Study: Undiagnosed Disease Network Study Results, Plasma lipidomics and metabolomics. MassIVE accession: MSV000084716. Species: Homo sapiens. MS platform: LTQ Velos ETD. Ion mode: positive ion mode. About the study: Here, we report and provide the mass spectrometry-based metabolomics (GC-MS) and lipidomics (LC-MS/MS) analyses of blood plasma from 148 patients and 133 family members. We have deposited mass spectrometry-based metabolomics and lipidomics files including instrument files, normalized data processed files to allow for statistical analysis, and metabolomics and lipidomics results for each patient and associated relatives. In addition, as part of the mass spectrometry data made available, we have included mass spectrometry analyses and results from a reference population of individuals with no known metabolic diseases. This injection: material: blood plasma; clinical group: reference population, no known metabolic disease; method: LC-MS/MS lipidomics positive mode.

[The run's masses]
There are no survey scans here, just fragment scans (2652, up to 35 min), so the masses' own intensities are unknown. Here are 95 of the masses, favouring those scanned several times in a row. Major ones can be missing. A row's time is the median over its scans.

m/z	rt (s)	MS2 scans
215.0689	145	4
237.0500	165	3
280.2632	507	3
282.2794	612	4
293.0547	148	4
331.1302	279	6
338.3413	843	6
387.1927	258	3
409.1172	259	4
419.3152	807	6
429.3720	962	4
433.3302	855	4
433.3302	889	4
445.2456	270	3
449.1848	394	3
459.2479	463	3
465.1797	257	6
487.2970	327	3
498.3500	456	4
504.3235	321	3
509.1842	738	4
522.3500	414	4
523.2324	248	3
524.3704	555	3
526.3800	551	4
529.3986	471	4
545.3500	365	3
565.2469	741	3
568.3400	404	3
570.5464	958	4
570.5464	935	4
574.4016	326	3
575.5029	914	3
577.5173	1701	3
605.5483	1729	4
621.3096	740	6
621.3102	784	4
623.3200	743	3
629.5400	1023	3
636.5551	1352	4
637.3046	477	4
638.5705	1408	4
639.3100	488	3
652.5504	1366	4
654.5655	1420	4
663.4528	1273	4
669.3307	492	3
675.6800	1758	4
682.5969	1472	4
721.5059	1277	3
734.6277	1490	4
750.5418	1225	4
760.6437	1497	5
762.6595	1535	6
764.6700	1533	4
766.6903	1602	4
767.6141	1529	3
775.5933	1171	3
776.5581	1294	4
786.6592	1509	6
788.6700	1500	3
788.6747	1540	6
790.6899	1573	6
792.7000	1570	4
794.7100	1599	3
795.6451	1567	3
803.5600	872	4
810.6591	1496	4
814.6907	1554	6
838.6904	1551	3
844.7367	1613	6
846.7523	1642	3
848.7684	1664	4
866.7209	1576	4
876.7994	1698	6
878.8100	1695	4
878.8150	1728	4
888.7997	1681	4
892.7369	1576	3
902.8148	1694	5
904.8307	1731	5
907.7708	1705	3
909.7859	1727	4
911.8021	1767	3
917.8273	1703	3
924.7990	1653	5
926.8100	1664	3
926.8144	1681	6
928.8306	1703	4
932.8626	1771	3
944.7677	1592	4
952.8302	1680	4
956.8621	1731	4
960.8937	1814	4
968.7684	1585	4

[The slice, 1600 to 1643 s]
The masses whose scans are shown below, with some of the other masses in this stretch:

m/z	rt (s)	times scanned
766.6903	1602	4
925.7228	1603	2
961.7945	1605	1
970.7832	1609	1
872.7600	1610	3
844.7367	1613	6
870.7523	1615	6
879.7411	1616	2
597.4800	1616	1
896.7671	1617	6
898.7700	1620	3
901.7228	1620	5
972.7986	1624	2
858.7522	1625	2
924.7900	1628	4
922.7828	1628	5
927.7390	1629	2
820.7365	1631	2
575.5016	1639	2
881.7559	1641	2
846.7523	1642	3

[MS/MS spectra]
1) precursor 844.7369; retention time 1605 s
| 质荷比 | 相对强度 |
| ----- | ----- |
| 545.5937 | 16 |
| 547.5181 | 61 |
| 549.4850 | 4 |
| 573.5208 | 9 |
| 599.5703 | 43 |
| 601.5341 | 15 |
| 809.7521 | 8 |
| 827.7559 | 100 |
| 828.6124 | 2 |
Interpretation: Best ion formula, uncertain: C53H98NO6+.

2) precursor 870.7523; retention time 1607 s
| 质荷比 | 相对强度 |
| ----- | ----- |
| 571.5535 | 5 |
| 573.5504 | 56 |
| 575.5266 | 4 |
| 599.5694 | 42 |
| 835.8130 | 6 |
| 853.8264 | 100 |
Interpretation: The ion is C55H100NO6+. A better scan would help confirm this. Much of the strong signal is not assigned to this ion.

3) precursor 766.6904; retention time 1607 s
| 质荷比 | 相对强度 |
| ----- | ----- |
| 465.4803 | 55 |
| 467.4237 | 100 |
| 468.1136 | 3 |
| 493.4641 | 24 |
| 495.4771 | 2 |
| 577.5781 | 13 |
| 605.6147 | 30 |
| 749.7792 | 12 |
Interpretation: Best ion formula, uncertain: C47H92NO6+. Much of the strong signal is not assigned to this ion.

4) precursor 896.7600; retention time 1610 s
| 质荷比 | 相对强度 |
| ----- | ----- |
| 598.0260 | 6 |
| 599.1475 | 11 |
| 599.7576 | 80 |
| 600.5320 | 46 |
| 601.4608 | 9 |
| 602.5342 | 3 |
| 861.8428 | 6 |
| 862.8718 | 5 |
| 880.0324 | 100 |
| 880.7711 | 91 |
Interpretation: Best ion formula, uncertain: C57H100NO6+. What was isolated is the M+2 isotope of that ion.

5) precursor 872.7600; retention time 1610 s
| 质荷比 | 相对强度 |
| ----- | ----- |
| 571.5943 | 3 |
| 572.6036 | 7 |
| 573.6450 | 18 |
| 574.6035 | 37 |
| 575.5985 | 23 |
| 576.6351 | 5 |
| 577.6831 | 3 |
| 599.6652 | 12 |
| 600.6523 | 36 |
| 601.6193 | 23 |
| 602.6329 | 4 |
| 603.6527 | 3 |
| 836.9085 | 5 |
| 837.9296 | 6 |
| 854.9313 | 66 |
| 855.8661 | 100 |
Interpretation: Best ion formula, uncertain: C55H100NO6+. What was isolated is the M+2 isotope of that ion.

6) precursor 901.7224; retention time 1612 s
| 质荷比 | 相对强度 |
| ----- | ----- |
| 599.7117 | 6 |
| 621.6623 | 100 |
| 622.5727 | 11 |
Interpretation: The ion is C57H98NaO6+. A better scan would help confirm this.

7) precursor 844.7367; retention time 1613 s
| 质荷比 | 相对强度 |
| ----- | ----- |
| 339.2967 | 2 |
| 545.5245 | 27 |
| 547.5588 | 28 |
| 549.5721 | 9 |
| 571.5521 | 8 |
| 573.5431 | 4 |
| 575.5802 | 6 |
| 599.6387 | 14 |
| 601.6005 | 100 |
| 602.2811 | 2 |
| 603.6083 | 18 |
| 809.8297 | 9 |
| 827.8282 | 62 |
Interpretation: Best ion formula, uncertain: C53H98NO6+.

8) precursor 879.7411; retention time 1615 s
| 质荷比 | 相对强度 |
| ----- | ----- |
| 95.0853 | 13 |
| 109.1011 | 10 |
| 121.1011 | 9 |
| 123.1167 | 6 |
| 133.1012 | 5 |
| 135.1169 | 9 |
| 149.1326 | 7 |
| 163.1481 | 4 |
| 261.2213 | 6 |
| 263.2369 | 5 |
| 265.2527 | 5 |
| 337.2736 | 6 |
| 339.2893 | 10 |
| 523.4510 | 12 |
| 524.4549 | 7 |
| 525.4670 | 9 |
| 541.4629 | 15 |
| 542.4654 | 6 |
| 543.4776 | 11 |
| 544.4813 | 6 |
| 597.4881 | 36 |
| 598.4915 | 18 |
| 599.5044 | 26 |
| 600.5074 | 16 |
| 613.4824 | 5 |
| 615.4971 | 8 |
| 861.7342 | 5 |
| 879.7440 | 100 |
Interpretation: C57H99O6+; most likely C57H98O6 as [M+H]+. No structure assigned. (p = 0.97). Likely class: Glycerolipids.
Assigned peaks: 95.0853 C7H11+; 109.1011 C8H13+; 121.1011 C9H13+; 123.1167 C9H15+; 133.1012 C10H13+; 135.1169 C10H15+; 149.1326 C11H17+; 163.1481 C12H19+; 261.2213 C18H29O+; 263.2369 C18H31O+; 265.2527 C18H33O+; 337.2736 C21H37O3+; 339.2893 C21H39O3+; 523.4510 C36H59O2+; 525.4670 C36H61O2+; 541.4629 C36H61O3+; 543.4776 C36H63O3+; 597.4881 C39H65O4+; 599.5044 C39H67O4+; 613.4824 C39H65O5+; 615.4971 C39H67O5+; 861.7342 C57H97O5+ (loss of H2O); 879.7440 precursor

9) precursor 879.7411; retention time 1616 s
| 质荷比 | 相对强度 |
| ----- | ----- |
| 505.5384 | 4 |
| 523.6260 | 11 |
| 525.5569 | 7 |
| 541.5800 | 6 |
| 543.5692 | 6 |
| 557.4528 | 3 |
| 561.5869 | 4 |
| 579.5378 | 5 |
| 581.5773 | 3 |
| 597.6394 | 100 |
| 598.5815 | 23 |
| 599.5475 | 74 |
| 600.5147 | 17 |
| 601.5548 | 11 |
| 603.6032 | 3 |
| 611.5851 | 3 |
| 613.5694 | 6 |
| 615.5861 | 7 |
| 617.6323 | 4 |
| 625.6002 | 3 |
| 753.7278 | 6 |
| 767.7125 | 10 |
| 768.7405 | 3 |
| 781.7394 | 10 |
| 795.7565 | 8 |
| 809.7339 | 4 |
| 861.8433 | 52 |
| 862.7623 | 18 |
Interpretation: Best ion formula, uncertain: C57H99O6+.

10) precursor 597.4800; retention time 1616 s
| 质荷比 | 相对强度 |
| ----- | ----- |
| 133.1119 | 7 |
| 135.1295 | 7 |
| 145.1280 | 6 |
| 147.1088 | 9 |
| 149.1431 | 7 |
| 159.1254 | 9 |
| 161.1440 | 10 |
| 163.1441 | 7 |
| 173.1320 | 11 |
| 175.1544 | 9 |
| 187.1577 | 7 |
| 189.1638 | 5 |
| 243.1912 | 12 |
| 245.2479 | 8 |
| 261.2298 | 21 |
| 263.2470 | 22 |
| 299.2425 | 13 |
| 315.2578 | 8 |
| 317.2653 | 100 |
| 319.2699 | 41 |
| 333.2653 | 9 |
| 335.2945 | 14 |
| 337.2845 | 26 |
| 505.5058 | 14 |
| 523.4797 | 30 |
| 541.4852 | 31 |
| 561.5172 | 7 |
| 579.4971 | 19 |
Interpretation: Losses from the precursor: C2H2O3 to 523.4797. Low-mass fragments fit 173.1320 C13H17+, 163.1441 C7H19N2O2+.

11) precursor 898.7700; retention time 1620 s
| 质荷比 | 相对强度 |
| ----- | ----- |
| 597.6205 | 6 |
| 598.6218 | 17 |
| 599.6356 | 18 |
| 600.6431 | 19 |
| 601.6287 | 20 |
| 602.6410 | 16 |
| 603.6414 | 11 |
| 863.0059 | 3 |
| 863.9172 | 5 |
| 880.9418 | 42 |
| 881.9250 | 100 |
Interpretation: Best ion formula, uncertain: C57H102NO6+. What was isolated is the M+2 isotope of that ion.

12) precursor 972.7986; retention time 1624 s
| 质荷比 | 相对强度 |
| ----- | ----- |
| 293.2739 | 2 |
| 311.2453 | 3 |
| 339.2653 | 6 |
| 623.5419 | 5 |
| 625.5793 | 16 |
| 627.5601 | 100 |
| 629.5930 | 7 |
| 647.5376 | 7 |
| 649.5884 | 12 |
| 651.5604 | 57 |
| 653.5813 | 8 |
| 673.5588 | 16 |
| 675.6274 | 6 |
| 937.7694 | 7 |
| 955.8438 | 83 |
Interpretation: Best ion formula, uncertain: C63H106NO6+. A better scan would help confirm this. (p = 0.72).
Assigned peaks: 625.5793 C42H75NO2+•; 627.5601 C41H73NO3+•; 647.5376 C44H71O3+; 649.5884 C45H77O2+; 651.5604 C43H73NO3+•; 675.6274 C44H83O4+

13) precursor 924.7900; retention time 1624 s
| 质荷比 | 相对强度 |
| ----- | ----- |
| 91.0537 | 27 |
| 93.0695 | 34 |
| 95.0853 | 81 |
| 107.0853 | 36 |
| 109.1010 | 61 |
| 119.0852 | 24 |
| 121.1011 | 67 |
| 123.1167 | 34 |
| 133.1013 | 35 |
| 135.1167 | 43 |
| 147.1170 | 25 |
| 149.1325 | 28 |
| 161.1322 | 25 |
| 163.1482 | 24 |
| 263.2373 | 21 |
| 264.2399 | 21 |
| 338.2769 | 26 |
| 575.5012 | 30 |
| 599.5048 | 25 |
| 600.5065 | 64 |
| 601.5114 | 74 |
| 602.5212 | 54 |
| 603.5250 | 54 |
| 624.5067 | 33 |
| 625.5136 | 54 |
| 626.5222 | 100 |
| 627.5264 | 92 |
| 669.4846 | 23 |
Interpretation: The ion is C59H104NO6+. (p = 0.98) Likely class: Glycerolipids. What was isolated is the M+2 isotope of that ion.

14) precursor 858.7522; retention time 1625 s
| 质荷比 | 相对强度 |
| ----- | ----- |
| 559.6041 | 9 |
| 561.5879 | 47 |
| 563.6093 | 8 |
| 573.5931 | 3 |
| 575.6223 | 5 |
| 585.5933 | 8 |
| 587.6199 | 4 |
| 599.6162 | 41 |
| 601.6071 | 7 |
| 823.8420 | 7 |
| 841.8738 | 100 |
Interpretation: Best ion formula, uncertain: C54H100NO6+. Much of the strong signal is not assigned to this ion.

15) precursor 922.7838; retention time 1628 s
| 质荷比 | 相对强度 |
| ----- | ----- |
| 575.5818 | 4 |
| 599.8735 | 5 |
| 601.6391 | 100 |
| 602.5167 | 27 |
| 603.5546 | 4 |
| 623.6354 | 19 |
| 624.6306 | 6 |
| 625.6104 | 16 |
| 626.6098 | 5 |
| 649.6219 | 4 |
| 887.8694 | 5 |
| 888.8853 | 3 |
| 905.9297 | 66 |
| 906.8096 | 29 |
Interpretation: Best ion formula, uncertain: C59H104NO6+.

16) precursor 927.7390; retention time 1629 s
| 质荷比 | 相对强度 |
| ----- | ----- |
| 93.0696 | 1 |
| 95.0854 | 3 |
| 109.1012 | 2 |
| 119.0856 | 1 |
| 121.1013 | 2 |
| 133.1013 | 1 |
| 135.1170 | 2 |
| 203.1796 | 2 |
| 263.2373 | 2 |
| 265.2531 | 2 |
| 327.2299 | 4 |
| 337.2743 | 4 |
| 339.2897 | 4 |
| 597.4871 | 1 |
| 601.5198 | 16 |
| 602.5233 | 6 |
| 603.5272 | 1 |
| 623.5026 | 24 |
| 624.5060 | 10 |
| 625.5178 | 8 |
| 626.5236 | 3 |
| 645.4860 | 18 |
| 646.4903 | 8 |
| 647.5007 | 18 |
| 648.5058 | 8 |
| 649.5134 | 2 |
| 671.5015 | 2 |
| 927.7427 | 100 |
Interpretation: Best ion formula, uncertain: C59H100NaO6+.
Assigned peaks: 93.0696 C7H9+; 95.0854 C7H11+; 109.1012 C8H13+; 119.0856 C9H11+; 121.1013 C9H13+; 133.1013 C10H13+; 135.1170 C10H15+; 203.1796 C15H23+; 263.2373 C18H31O+; 265.2531 C18H33O+; 327.2299 C20H32NaO2+; 337.2743 C21H37O3+; 339.2897 C21H39O3+; 601.5198 C39H69O4+; 649.5134 C41H70NaO4+; 671.5015 C43H68NaO4+; 927.7427 precursor

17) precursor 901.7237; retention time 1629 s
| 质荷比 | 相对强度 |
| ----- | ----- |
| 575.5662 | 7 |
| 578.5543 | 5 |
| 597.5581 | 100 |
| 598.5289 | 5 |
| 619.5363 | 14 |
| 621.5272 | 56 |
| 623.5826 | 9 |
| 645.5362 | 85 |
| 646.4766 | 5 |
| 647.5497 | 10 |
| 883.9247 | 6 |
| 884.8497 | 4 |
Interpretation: This mass peaks at the same time as that of scan 8, and the two masses fit one molecule, C57H98O6, as [M+H]+ there and [M+Na]+ here. The ion is then C57H98NaO6+.

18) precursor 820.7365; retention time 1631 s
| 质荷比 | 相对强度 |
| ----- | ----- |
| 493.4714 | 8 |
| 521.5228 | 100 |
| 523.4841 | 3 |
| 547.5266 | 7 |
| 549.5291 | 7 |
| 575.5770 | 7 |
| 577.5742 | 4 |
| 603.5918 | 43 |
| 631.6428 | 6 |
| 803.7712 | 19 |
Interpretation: The ion is C51H98NO6+. A better scan would help confirm this. Much of the strong signal is not assigned to this ion.

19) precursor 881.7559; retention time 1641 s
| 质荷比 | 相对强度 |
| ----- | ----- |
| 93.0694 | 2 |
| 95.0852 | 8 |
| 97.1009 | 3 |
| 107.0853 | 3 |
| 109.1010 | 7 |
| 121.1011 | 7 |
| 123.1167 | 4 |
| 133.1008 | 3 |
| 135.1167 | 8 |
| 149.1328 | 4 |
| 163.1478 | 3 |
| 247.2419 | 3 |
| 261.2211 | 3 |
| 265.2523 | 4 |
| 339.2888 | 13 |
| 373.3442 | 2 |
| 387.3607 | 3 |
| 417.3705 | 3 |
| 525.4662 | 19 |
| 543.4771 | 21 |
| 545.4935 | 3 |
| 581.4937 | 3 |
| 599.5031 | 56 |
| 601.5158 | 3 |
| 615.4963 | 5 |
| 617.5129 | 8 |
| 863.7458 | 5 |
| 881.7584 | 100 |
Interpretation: C57H101O6+; most likely C57H100O6 as [M+H]+. No structure assigned. (p = 0.94). Likely class: Glycerolipids.
Assigned peaks: 93.0694 C7H9+; 95.0852 C7H11+; 97.1009 C7H13+; 107.0853 C8H11+; 109.1010 C8H13+; 121.1011 C9H13+; 123.1167 C9H15+; 133.1008 C10H13+; 135.1167 C10H15+; 149.1328 C11H17+; 163.1478 C12H19+; 247.2419 C18H31+; 261.2211 C18H29O+; 265.2523 C18H33O+; 339.2888 C21H39O3+; 387.3607 C27H47O+; 417.3705 C28H49O2+; 525.4662 C36H61O2+; 543.4771 C36H63O3+; 545.4935 C36H65O3+; 581.4937 C39H65O3+; 599.5031 C39H67O4+; 601.5158 C39H69O4+; 615.4963 C39H67O5+; 617.5129 C39H69O5+; 863.7458 C57H99O5+ (loss of H2O); 881.7584 precursor

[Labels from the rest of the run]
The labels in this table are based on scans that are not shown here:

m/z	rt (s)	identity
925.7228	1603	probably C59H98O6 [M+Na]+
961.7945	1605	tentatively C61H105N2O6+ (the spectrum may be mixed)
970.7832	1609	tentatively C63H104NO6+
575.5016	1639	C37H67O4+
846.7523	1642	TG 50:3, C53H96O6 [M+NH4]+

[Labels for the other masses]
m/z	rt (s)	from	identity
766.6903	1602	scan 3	tentatively C47H92NO6+ (the spectrum may be mixed)
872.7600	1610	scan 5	perhaps an isotope peak of C55H100NO6+
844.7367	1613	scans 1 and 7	tentatively C53H98NO6+
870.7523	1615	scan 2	probably C55H100NO6+ (the spectrum may be mixed)
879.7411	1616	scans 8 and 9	probably C57H98O6 [M+H]+
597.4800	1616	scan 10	no label
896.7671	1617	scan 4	perhaps an isotope peak of C57H100NO6+
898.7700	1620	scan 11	perhaps an isotope peak of C57H102NO6+
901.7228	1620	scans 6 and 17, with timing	probably [M+Na]+ of the molecule that gives 879.7411 (C57H98O6)
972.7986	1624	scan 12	tentatively C63H106NO6+
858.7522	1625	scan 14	tentatively C54H100NO6+ (the spectrum may be mixed)
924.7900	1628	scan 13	perhaps an isotope peak of C59H104NO6+
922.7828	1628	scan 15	tentatively C59H104NO6+
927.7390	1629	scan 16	tentatively C59H100NaO6+
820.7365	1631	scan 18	probably C51H98NO6+ (the spectrum may be mixed)
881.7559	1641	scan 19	probably C57H100O6 [M+H]+

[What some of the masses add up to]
- At 1616 s, 2 masses probably come from one molecule, C57H98O6: 879.7411 [M+H]+ and 901.7228 [M+Na]+.